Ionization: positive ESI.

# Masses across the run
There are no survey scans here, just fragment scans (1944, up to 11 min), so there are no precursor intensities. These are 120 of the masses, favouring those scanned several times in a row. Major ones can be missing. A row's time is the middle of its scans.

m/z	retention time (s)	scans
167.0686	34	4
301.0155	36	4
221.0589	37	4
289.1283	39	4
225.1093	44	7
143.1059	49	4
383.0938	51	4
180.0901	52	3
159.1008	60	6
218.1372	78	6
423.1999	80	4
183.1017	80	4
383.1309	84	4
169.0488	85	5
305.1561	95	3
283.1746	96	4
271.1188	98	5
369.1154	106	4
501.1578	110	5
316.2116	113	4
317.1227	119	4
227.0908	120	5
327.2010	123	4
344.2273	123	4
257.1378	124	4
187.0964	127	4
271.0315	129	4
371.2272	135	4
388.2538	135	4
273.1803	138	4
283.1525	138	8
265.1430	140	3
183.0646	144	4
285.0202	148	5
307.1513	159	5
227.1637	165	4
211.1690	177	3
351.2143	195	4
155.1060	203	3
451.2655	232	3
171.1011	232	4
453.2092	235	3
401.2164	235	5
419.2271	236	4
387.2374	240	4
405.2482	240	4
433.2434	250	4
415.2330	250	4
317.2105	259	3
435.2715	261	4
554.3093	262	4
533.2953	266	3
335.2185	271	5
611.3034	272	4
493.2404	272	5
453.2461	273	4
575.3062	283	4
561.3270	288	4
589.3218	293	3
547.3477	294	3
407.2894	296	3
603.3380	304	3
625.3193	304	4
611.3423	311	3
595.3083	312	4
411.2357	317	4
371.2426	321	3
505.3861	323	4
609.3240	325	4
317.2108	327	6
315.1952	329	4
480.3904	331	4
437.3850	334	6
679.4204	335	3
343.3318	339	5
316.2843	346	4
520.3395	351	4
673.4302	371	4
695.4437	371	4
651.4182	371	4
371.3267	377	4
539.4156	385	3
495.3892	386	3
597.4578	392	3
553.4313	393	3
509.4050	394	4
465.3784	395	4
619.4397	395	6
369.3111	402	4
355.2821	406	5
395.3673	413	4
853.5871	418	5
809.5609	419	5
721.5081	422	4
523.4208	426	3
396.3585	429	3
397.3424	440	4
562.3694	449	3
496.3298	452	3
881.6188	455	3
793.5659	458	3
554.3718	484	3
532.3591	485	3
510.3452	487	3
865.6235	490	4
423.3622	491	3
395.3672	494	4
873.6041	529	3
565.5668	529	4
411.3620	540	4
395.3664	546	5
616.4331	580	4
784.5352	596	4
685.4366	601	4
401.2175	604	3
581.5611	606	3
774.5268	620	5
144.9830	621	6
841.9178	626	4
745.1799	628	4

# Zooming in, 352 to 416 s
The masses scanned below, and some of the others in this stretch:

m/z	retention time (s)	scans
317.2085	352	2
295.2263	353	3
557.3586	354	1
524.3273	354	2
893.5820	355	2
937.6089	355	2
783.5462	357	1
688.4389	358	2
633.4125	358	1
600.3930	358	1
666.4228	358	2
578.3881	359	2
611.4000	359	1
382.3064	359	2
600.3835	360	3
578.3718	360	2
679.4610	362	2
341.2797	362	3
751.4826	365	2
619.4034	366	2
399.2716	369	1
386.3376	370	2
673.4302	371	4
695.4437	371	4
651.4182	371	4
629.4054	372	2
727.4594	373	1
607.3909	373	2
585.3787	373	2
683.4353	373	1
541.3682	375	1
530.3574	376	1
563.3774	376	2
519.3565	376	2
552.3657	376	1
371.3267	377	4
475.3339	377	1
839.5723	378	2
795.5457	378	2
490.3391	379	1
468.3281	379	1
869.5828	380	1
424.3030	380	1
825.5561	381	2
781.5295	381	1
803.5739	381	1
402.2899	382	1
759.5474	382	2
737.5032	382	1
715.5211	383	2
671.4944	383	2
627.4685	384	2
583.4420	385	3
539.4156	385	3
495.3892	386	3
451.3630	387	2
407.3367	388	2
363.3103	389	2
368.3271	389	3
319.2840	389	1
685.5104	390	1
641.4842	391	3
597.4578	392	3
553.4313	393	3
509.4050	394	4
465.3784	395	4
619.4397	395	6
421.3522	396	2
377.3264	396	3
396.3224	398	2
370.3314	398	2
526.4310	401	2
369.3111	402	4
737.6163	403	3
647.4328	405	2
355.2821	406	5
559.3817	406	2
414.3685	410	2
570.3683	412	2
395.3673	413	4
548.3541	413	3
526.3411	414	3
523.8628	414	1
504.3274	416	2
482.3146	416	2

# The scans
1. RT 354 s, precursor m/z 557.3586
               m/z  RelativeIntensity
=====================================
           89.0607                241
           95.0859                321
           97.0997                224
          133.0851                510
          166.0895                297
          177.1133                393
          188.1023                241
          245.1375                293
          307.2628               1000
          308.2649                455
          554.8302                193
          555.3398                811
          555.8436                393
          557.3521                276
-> Low-mass fragments fit 133.0851 C6H13O3+. Commonly read as 133.0851 (polyethylene glycol unit), though other structures fit. Formula: undetermined. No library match.

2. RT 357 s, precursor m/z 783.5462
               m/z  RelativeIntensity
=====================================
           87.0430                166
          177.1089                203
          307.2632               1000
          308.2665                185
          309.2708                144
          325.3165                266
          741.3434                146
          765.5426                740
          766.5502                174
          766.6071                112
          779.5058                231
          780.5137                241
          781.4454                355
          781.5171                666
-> Formula: undetermined. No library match.

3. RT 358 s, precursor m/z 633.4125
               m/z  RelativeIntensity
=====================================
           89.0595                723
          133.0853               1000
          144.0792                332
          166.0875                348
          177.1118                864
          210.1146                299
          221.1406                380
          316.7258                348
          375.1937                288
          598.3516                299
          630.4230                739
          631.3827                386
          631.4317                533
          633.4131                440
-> Low-mass fragments fit 133.0853 C6H13O3+, 89.0595 C4H9O2+. Commonly read as 133.0853 (polyethylene glycol unit), 89.0595 (polyethylene glycol unit), though other structures fit. Formula: undetermined. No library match.

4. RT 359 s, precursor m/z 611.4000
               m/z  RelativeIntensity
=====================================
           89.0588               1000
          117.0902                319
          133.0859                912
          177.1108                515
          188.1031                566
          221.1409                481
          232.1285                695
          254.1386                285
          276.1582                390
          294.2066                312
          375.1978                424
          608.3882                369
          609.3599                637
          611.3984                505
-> Low-mass fragments fit 133.0859 C6H13O3+, 117.0902 C6H13O2+, 89.0588 C4H9O2+. Commonly read as 133.0859 (polyethylene glycol unit), 89.0588 (polyethylene glycol unit), though other structures fit. Formula: undetermined. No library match.

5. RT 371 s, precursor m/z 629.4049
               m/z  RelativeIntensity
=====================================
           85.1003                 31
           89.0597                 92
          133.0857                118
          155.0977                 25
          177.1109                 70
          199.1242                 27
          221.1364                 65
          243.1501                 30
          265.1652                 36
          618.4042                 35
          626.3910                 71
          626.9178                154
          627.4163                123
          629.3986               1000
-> Low-mass fragments fit 133.0857 C6H13O3+, 89.0597 C4H9O2+, 85.1003 C6H13+. Commonly read as 133.0857 (polyethylene glycol unit), 89.0597 (polyethylene glycol unit), though other structures fit. Formula: undetermined. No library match.

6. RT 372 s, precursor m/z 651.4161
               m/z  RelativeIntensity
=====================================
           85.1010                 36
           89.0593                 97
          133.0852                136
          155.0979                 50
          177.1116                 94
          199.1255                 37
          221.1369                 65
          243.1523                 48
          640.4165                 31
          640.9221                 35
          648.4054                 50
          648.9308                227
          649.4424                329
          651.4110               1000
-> Low-mass fragments fit 133.0852 C6H13O3+, 89.0593 C4H9O2+, 85.1010 C6H13+. Commonly read as 133.0852 (polyethylene glycol unit), 89.0593 (polyethylene glycol unit), though other structures fit. Formula: undetermined. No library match.

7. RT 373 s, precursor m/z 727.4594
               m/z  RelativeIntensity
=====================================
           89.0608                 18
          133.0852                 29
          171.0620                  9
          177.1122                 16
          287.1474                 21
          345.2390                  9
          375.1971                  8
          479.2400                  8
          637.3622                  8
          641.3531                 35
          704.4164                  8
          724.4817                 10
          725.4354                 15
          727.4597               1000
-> Ion formula probably C39H67O12+. This scan alone may not settle the call.

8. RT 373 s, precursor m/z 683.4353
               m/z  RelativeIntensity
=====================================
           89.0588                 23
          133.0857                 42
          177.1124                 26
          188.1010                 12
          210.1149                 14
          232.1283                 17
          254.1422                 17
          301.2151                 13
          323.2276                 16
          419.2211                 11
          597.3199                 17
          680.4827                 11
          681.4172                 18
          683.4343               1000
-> Ion formula probably C37H63O11+. This scan alone may not settle the call.

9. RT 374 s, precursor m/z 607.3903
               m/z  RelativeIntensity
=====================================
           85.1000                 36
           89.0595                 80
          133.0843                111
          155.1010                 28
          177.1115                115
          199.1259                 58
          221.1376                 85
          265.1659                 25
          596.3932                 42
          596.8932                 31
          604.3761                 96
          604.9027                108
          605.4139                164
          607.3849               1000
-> Low-mass fragments fit 89.0595 C4H9O2+. Commonly read as 89.0595 (polyethylene glycol unit), though other structures fit. Formula: undetermined. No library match.

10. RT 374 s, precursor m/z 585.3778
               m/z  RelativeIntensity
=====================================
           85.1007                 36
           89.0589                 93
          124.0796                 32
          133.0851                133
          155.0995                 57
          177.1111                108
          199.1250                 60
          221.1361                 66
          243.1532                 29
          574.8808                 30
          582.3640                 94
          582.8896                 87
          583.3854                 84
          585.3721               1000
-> Ion formula probably C33H54NaO7+. This scan alone may not settle the call.

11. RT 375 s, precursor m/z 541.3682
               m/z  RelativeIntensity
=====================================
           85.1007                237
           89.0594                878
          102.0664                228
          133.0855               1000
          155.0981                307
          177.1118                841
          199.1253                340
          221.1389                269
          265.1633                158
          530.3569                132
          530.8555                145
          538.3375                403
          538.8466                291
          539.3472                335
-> Low-mass fragments fit 133.0855 C6H13O3+, 89.0594 C4H9O2+, 85.1007 C6H13+. Commonly read as 133.0855 (polyethylene glycol unit), 89.0594 (polyethylene glycol unit), though other structures fit. Formula: undetermined. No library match.

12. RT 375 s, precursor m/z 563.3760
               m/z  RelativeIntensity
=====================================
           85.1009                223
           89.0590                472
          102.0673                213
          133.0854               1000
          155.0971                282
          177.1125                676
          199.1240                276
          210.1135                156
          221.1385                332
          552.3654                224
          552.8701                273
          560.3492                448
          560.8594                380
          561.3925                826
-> Low-mass fragments fit 133.0854 C6H13O3+, 89.0590 C4H9O2+, 85.1009 C6H13+. Commonly read as 133.0854 (polyethylene glycol unit), 89.0590 (polyethylene glycol unit), though other structures fit. Formula: undetermined. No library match.

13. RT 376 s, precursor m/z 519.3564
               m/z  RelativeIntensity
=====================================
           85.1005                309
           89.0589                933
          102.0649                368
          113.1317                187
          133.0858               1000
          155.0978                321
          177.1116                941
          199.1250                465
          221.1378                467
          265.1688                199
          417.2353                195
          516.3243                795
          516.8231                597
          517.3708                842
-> Low-mass fragments fit 133.0858 C6H13O3+, 113.1317 C8H17+, 89.0589 C4H9O2+, 85.1005 C6H13+. Commonly read as 133.0858 (polyethylene glycol unit), 89.0589 (polyethylene glycol unit), though other structures fit. Formula: undetermined. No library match.

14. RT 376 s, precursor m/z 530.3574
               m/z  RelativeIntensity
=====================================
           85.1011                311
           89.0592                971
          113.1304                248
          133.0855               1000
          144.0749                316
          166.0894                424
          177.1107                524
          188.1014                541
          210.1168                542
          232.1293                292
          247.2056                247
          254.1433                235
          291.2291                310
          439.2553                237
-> Low-mass fragments fit 133.0855 C6H13O3+, 89.0592 C4H9O2+, 85.1011 C6H13+. Commonly read as 133.0855 (polyethylene glycol unit), 89.0592 (polyethylene glycol unit), though other structures fit. Formula: undetermined. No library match.

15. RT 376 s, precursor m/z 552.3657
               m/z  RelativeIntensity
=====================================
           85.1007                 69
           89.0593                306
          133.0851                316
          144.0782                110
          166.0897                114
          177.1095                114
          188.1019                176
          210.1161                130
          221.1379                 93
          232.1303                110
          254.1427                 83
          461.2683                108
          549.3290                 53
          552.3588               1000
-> Low-mass fragments fit 133.0851 C6H13O3+, 89.0593 C4H9O2+, 85.1007 C6H13+. Commonly read as 133.0851 (polyethylene glycol unit), 89.0593 (polyethylene glycol unit), though other structures fit. Formula: undetermined. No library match.

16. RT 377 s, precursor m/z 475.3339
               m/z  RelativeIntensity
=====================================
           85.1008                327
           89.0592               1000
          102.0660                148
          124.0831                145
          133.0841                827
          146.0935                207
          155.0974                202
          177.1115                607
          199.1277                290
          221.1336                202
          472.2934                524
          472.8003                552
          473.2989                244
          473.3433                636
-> Low-mass fragments fit 102.0660 C3H8N3O+, 89.0592 C4H9O2+, 85.1008 C6H13+. Commonly read as 89.0592 (polyethylene glycol unit), though other structures fit. Formula: undetermined. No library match.

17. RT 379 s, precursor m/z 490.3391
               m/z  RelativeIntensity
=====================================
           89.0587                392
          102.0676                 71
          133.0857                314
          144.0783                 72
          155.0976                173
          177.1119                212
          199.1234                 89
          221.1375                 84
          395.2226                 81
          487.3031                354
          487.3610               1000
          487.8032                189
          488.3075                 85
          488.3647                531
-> Low-mass fragments fit 133.0857 C6H13O3+. Commonly read as 133.0857 (polyethylene glycol unit), though other structures fit. Formula: undetermined. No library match.

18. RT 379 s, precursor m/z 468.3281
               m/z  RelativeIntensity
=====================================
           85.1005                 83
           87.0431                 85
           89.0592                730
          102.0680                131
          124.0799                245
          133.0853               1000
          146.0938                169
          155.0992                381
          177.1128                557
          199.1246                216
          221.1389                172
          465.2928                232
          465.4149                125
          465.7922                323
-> Low-mass fragments fit 133.0853 C6H13O3+, 89.0592 C4H9O2+, 85.1005 C6H13+. Commonly read as 133.0853 (polyethylene glycol unit), 89.0592 (polyethylene glycol unit), though other structures fit. Formula: undetermined. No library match.

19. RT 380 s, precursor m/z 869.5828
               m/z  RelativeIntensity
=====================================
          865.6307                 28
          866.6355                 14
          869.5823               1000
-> Ion formula probably C42H86NaO16+. This ion alone may not settle the call.

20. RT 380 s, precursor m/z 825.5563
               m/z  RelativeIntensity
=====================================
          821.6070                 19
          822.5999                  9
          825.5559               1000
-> Ion formula probably C40H82NaO15+. This ion alone may not settle the call.

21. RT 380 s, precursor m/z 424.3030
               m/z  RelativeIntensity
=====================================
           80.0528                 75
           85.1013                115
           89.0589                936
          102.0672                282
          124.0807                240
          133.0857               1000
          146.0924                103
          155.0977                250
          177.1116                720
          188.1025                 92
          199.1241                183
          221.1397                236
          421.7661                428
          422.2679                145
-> Low-mass fragments fit 133.0857 C6H13O3+, 89.0589 C4H9O2+, 85.1013 C6H13+. Commonly read as 133.0857 (polyethylene glycol unit), 89.0589 (polyethylene glycol unit), though other structures fit. Formula: undetermined. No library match.

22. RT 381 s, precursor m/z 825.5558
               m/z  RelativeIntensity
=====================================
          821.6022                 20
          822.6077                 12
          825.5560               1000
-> Ion formula probably C40H82NaO15+. This ion alone may not settle the call.

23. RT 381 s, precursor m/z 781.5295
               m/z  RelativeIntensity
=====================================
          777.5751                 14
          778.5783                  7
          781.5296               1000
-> Ion formula probably C38H78NaO14+. This ion alone may not settle the call.

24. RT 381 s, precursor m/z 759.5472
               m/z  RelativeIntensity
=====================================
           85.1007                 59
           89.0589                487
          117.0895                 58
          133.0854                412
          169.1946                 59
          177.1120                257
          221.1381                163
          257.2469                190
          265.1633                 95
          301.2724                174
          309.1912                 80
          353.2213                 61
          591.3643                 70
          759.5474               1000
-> Tentatively CCCCCCCCCCCCOCCOCCOCCOCCOCCOCCOCCOCCOCCOCCOCCOCCOCCO or a related isomer (C38H78O14, [M+H]+). Estimated probability 0.51. Class: Organooxygen compounds.
Fragment ions: 85.1007 C6H13+; 89.0589 C4H9O2+; 133.0854 C6H13O3+; 169.1946 C12H25+; 221.1381 C10H21O5+; 257.2469 C16H33O2+; 265.1633 C12H25O6+; 301.2724 C18H37O3+; 759.5474 precursor
Candidates for C38H78O14 [M+H]+, with the chance of each: 0.38 CCCCCCCCCCCCOCCOCCOCCOCCOCCOCCOCCOCCOCCOCCOCCOCCOCCO; 0.62 other

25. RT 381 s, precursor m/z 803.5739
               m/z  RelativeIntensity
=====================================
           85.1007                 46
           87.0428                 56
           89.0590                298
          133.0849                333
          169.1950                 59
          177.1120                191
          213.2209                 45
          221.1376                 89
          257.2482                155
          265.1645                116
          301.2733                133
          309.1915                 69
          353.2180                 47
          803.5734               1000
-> Tentatively CCCCCCCCCCCCOCCOCCOCCOCCOCCOCCOCCOCCOCCOCCOCCOCCOCCOCCO or a related isomer (C40H82O15, [M+H]+). Estimated probability 0.51.
Fragment ions: 85.1007 C6H13+; 87.0428 C4H7O2+; 89.0590 C4H9O2+; 133.0849 C6H13O3+; 169.1950 C12H25+; 213.2209 C14H29O+; 221.1376 C10H21O5+; 265.1645 C12H25O6+; 301.2733 C18H37O3+; 803.5734 precursor
Candidates for C40H82O15 [M+H]+, with the chance of each: 0.38 CCCCCCCCCCCCOCCOCCOCCOCCOCCOCCOCCOCCOCCOCCOCCOCCOCCOCCO; 0.62 other

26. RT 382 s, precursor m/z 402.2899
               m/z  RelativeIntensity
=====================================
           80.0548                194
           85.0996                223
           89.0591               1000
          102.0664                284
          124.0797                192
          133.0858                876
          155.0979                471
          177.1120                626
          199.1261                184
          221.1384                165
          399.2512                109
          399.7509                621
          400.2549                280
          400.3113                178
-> Low-mass fragments fit 133.0858 C6H13O3+, 89.0591 C4H9O2+. Commonly read as 133.0858 (polyethylene glycol unit), 89.0591 (polyethylene glycol unit), though other structures fit. Formula: undetermined. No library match.

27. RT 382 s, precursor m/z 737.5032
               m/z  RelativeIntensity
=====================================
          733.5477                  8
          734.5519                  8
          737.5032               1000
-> Ion formula probably C36H74NaO13+. This scan alone may not settle the call.

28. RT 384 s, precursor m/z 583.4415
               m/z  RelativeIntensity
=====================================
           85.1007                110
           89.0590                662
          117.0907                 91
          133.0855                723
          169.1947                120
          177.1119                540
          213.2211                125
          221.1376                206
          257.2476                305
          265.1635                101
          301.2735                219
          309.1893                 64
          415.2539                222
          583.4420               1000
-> Tentatively Polidocanol, CCCCCCCCCCCCOCCOCCOCCOCCOCCOCCOCCOCCOCCO or a related isomer (C30H62O10, [M+H]+). Estimated probability 0.58. Class: Organooxygen compounds.
Fragment ions: 85.1007 C6H13+; 89.0590 C4H9O2+; 117.0907 C6H13O2+; 133.0855 C6H13O3+; 169.1947 C12H25+; 213.2211 C14H29O+; 221.1376 C10H21O5+; 265.1635 C12H25O6+; 301.2735 C18H37O3+; 309.1893 C14H29O7+; 583.4420 precursor

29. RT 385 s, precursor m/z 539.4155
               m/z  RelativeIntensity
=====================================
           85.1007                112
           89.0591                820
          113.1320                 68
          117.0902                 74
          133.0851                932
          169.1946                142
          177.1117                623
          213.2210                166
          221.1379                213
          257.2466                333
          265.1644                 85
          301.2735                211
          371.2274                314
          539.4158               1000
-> Tentatively Octaethylene glycol monododecyl ether, CCCCCCCCCCCCOCCOCCOCCOCCOCCOCCOCCOCCO or a related isomer (C28H58O9, [M+H]+). Estimated probability 0.51. Class: Organooxygen compounds.
Fragment ions: 85.1007 C6H13+; 89.0591 C4H9O2+; 113.1320 C8H17+; 117.0902 C6H13O2+; 133.0851 C6H13O3+; 169.1946 C12H25+; 213.2210 C14H29O+; 221.1379 C10H21O5+; 257.2466 C16H33O2+; 265.1644 C12H25O6+; 301.2735 C18H37O3+; 371.2274 C16H35O9+; 539.4158 precursor

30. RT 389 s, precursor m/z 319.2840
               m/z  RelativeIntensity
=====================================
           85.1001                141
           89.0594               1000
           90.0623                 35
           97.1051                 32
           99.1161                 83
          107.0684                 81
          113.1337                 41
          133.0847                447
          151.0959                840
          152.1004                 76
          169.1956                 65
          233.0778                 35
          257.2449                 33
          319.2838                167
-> Likely Triethylene Glycol Monododecyl Ether, CCCCCCCCCCCCOCCOCCOCCO or a close isomer (C18H38O4, [M+H]+). Estimated probability 0.70. Class: Organooxygen compounds.
Fragment ions: 85.1001 C6H13+; 99.1161 C7H15+; 151.0959 C6H15O4+; 319.2838 precursor

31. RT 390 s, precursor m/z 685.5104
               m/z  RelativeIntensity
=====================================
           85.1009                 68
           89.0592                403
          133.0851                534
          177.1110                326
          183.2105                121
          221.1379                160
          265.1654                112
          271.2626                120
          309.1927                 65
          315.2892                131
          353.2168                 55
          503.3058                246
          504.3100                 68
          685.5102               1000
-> Tentatively CCCCCCCCCCCCCOCCOCCOCCOCCOCCOCCOCCOCCOCCOCCOCCO or a related isomer (C35H72O12, [M+H]+). Estimated probability 0.51. Class: Organooxygen compounds.
Fragment ions: 85.1009 C6H13+; 89.0592 C4H9O2+; 133.0851 C6H13O3+; 183.2105 C13H27+; 221.1379 C10H21O5+; 271.2626 C17H35O2+; 315.2892 C19H39O3+; 353.2168 C16H33O8+; 503.3058 C22H47O12+; 685.5102 precursor
Candidates for C35H72O12 [M+H]+, with the chance of each: 0.37 CCCCCCCCCCCCCOCCOCCOCCOCCOCCOCCOCCOCCOCCOCCOCCO; 0.04 CC(C)CCCCCCCCCCOCCOCCOCCOCCOCCOCCOCCOCCOCCOCCOCCO; 0.59 other

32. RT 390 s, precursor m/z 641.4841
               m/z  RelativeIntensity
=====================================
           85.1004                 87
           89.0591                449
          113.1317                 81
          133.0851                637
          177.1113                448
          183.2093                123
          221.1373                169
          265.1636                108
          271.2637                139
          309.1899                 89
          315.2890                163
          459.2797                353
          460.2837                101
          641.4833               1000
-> Tentatively C13-Alcohol-10-ethoxylate, CCCCCCCCCCCCCOCCOCCOCCOCCOCCOCCOCCOCCOCCOCCO or a related isomer (C33H68O11, [M+H]+). Estimated probability 0.51. Class: Organooxygen compounds.
Fragment ions: 85.1004 C6H13+; 89.0591 C4H9O2+; 113.1317 C8H17+; 133.0851 C6H13O3+; 183.2093 C13H27+; 221.1373 C10H21O5+; 265.1636 C12H25O6+; 309.1899 C14H29O7+; 315.2890 C19H39O3+; 459.2797 C20H43O11+; 641.4833 precursor
Candidates for C33H68O11 [M+H]+, with the chance of each: 0.34 C13-Alcohol-10-ethoxylate, CCCCCCCCCCCCCOCCOCCOCCOCCOCCOCCOCCOCCOCCOCCO; 0.03 CC(C)CCCCCCCCCCOCCOCCOCCOCCOCCOCCOCCOCCOCCOCCO; 0.63 other

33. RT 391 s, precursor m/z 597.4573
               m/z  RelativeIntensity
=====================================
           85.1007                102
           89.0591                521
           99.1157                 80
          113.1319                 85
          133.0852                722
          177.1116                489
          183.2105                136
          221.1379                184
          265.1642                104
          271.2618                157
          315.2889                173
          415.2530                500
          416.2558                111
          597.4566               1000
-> C31H65O10+; most likely C31H64O10 as [M+H]+. No structure assigned. Estimated probability 0.85. Class: Organooxygen compounds.
Fragment ions: 85.1007 C6H13+; 89.0591 C4H9O2+; 99.1157 C7H15+; 113.1319 C8H17+; 133.0852 C6H13O3+; 183.2105 C13H27+; 221.1379 C10H21O5+; 265.1642 C12H25O6+; 271.2618 C17H35O2+; 315.2889 C19H39O3+; 415.2530 C18H39O10+; 597.4566 precursor
Candidates for C31H64O10 [M+H]+, with the chance of each: 0.35 CCCCCCCCCCCCCOCCOCCOCCOCCOCCOCCOCCOCCOCCO; 0.04 CCCCCCCCCCC(C)COCCOCCOCCOCCOCCOCCOCCOCCOCCO; 0.04 CC(C)CCCCCCCCCCOCCOCCOCCOCCOCCOCCOCCOCCOCCO; 0.03 CCCCCCCC(CCCCC)OCCOCCOCCOCCOCCOCCOCCOCCOCCO; 0.54 other

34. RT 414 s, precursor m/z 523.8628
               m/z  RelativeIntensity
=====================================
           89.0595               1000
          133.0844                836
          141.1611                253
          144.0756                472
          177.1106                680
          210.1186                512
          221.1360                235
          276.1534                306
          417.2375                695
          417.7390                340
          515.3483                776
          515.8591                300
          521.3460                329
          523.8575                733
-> Low-mass fragments fit 144.0756 C5H10N3O2+, 89.0595 C4H9O2+. Commonly read as 89.0595 (polyethylene glycol unit), though other structures fit. Formula: undetermined. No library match.

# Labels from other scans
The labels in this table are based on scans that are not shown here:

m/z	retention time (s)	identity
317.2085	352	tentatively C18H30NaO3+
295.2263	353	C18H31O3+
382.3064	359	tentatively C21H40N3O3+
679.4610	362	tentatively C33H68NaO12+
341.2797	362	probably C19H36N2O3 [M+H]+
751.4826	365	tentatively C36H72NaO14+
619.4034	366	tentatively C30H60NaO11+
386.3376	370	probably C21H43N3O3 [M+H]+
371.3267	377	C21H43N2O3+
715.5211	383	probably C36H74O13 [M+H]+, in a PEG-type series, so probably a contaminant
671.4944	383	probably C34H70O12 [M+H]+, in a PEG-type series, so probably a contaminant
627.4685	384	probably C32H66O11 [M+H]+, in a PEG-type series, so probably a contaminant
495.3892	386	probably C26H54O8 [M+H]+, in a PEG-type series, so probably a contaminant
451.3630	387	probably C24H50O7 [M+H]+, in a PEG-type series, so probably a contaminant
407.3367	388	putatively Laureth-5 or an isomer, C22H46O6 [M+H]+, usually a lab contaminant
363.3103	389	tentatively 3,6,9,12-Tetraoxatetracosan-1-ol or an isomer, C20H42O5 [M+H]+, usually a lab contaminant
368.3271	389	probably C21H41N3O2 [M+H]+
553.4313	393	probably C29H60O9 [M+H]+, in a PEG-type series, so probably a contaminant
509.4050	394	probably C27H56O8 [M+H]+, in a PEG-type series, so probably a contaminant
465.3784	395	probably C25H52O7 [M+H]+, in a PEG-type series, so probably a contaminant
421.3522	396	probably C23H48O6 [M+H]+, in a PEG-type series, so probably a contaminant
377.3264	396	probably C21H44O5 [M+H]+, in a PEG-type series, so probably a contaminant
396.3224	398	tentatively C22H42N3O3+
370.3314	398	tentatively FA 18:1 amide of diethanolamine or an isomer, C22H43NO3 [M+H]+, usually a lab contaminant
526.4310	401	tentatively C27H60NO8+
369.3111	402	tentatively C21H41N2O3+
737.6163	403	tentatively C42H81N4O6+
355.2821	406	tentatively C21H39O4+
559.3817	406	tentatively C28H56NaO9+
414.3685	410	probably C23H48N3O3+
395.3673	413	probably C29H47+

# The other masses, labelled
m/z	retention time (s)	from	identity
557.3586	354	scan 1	unlabelled
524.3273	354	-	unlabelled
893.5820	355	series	probably a PEG-type polymer or detergent, in a series with steps of C2H4O
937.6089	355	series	probably a PEG-type polymer or detergent, in a series with steps of C2H4O
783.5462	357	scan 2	unlabelled
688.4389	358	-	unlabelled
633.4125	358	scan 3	unlabelled
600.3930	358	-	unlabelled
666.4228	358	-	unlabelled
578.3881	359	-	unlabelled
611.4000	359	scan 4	unlabelled
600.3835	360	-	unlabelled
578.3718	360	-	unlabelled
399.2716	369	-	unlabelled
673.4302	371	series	probably a PEG-type polymer or detergent, in a series with steps of C2H4O
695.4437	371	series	probably a PEG-type polymer or detergent, in a series with steps of C2H4O
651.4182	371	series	probably a PEG-type polymer or detergent, in a series with steps of C2H4O
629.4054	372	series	probably a PEG-type polymer or detergent, in a series with steps of C2H4O
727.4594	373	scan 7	tentatively C39H67O12+
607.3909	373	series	probably a PEG-type polymer or detergent, in a series with steps of C2H4O
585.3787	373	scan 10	tentatively C33H54NaO7+, in a PEG-type series, so probably a contaminant
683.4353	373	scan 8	tentatively C37H63O11+
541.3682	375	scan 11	unlabelled
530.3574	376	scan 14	unlabelled
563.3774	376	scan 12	unlabelled
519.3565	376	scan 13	unlabelled
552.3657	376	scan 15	unlabelled
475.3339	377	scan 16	unlabelled
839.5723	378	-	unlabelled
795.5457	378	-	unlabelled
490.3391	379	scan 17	unlabelled
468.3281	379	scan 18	unlabelled
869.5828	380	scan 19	tentatively C42H86NaO16+, in a PEG-type series, so probably a contaminant
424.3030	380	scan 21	unlabelled
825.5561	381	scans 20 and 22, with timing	probably [M+Na]+ of the molecule that gives 803.5739 (C40H82O15), usually a lab contaminant
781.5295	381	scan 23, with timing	probably [M+Na]+ of the molecule that gives 759.5474 (C38H78O14), usually a lab contaminant
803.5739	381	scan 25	tentatively CCCCCCCCCCCCOCCOCCOCCOCCOCCOCCOCCOCCOCCOCCOCCOCCOCCOCCO or an isomer, C40H82O15 [M+H]+, usually a lab contaminant
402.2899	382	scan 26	unlabelled
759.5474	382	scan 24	tentatively CCCCCCCCCCCCOCCOCCOCCOCCOCCOCCOCCOCCOCCOCCOCCOCCOCCO or an isomer, C38H78O14 [M+H]+, usually a lab contaminant
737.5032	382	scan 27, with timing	probably [M+Na]+ of the molecule that gives 715.5211 (C36H74O13), in a PEG-type series, so probably a contaminant
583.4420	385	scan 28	tentatively Polidocanol or an isomer, C30H62O10 [M+H]+, usually a lab contaminant
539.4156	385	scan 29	tentatively Octaethylene glycol monododecyl ether or an isomer, C28H58O9 [M+H]+, usually a lab contaminant
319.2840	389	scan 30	likely Triethylene Glycol Monododecyl Ether or an isomer, C18H38O4 [M+H]+, usually a lab contaminant
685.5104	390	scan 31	tentatively CCCCCCCCCCCCCOCCOCCOCCOCCOCCOCCOCCOCCOCCOCCOCCO or an isomer, C35H72O12 [M+H]+, usually a lab contaminant
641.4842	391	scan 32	tentatively C13-Alcohol-10-ethoxylate or an isomer, C33H68O11 [M+H]+, usually a lab contaminant
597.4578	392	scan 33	probably C31H64O10 [M+H]+, in a PEG-type series, so probably a contaminant
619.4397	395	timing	probably [M+Na]+ of the molecule that gives 597.4578 (C31H64O10), in a PEG-type series, so probably a contaminant
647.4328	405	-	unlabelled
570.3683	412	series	probably a PEG-type polymer or detergent, in a series with steps of C2H4O
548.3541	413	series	probably a PEG-type polymer or detergent, in a series with steps of C2H4O
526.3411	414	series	probably a PEG-type polymer or detergent, in a series with steps of C2H4O
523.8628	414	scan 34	unlabelled
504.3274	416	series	probably a PEG-type polymer or detergent, in a series with steps of C2H4O
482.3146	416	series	probably a PEG-type polymer or detergent, in a series with steps of C2H4O

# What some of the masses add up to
- At 381 s, 2 masses probably come from one molecule, tentatively CCCCCCCCCCCCOCCOCCOCCOCCOCCOCCOCCOCCOCCOCCOCCOCCOCCOCCO or an isomer (C40H82O15), usually a lab contaminant: 803.5739 [M+H]+ and 825.5561 [M+Na]+.
- At 382 s, 2 masses probably come from one molecule, tentatively CCCCCCCCCCCCOCCOCCOCCOCCOCCOCCOCCOCCOCCOCCOCCOCCOCCO or an isomer (C38H78O14), usually a lab contaminant: 759.5474 [M+H]+ and 781.5295 [M+Na]+.
- At 383 s, 2 masses probably come from one molecule, C36H74O13, in a PEG-type series, so probably a contaminant: 715.5211 [M+H]+ and 737.5032 [M+Na]+.
- At 392 s, 2 masses probably come from one molecule, C31H64O10, in a PEG-type series, so probably a contaminant: 597.4578 [M+H]+ and 619.4397 [M+Na]+.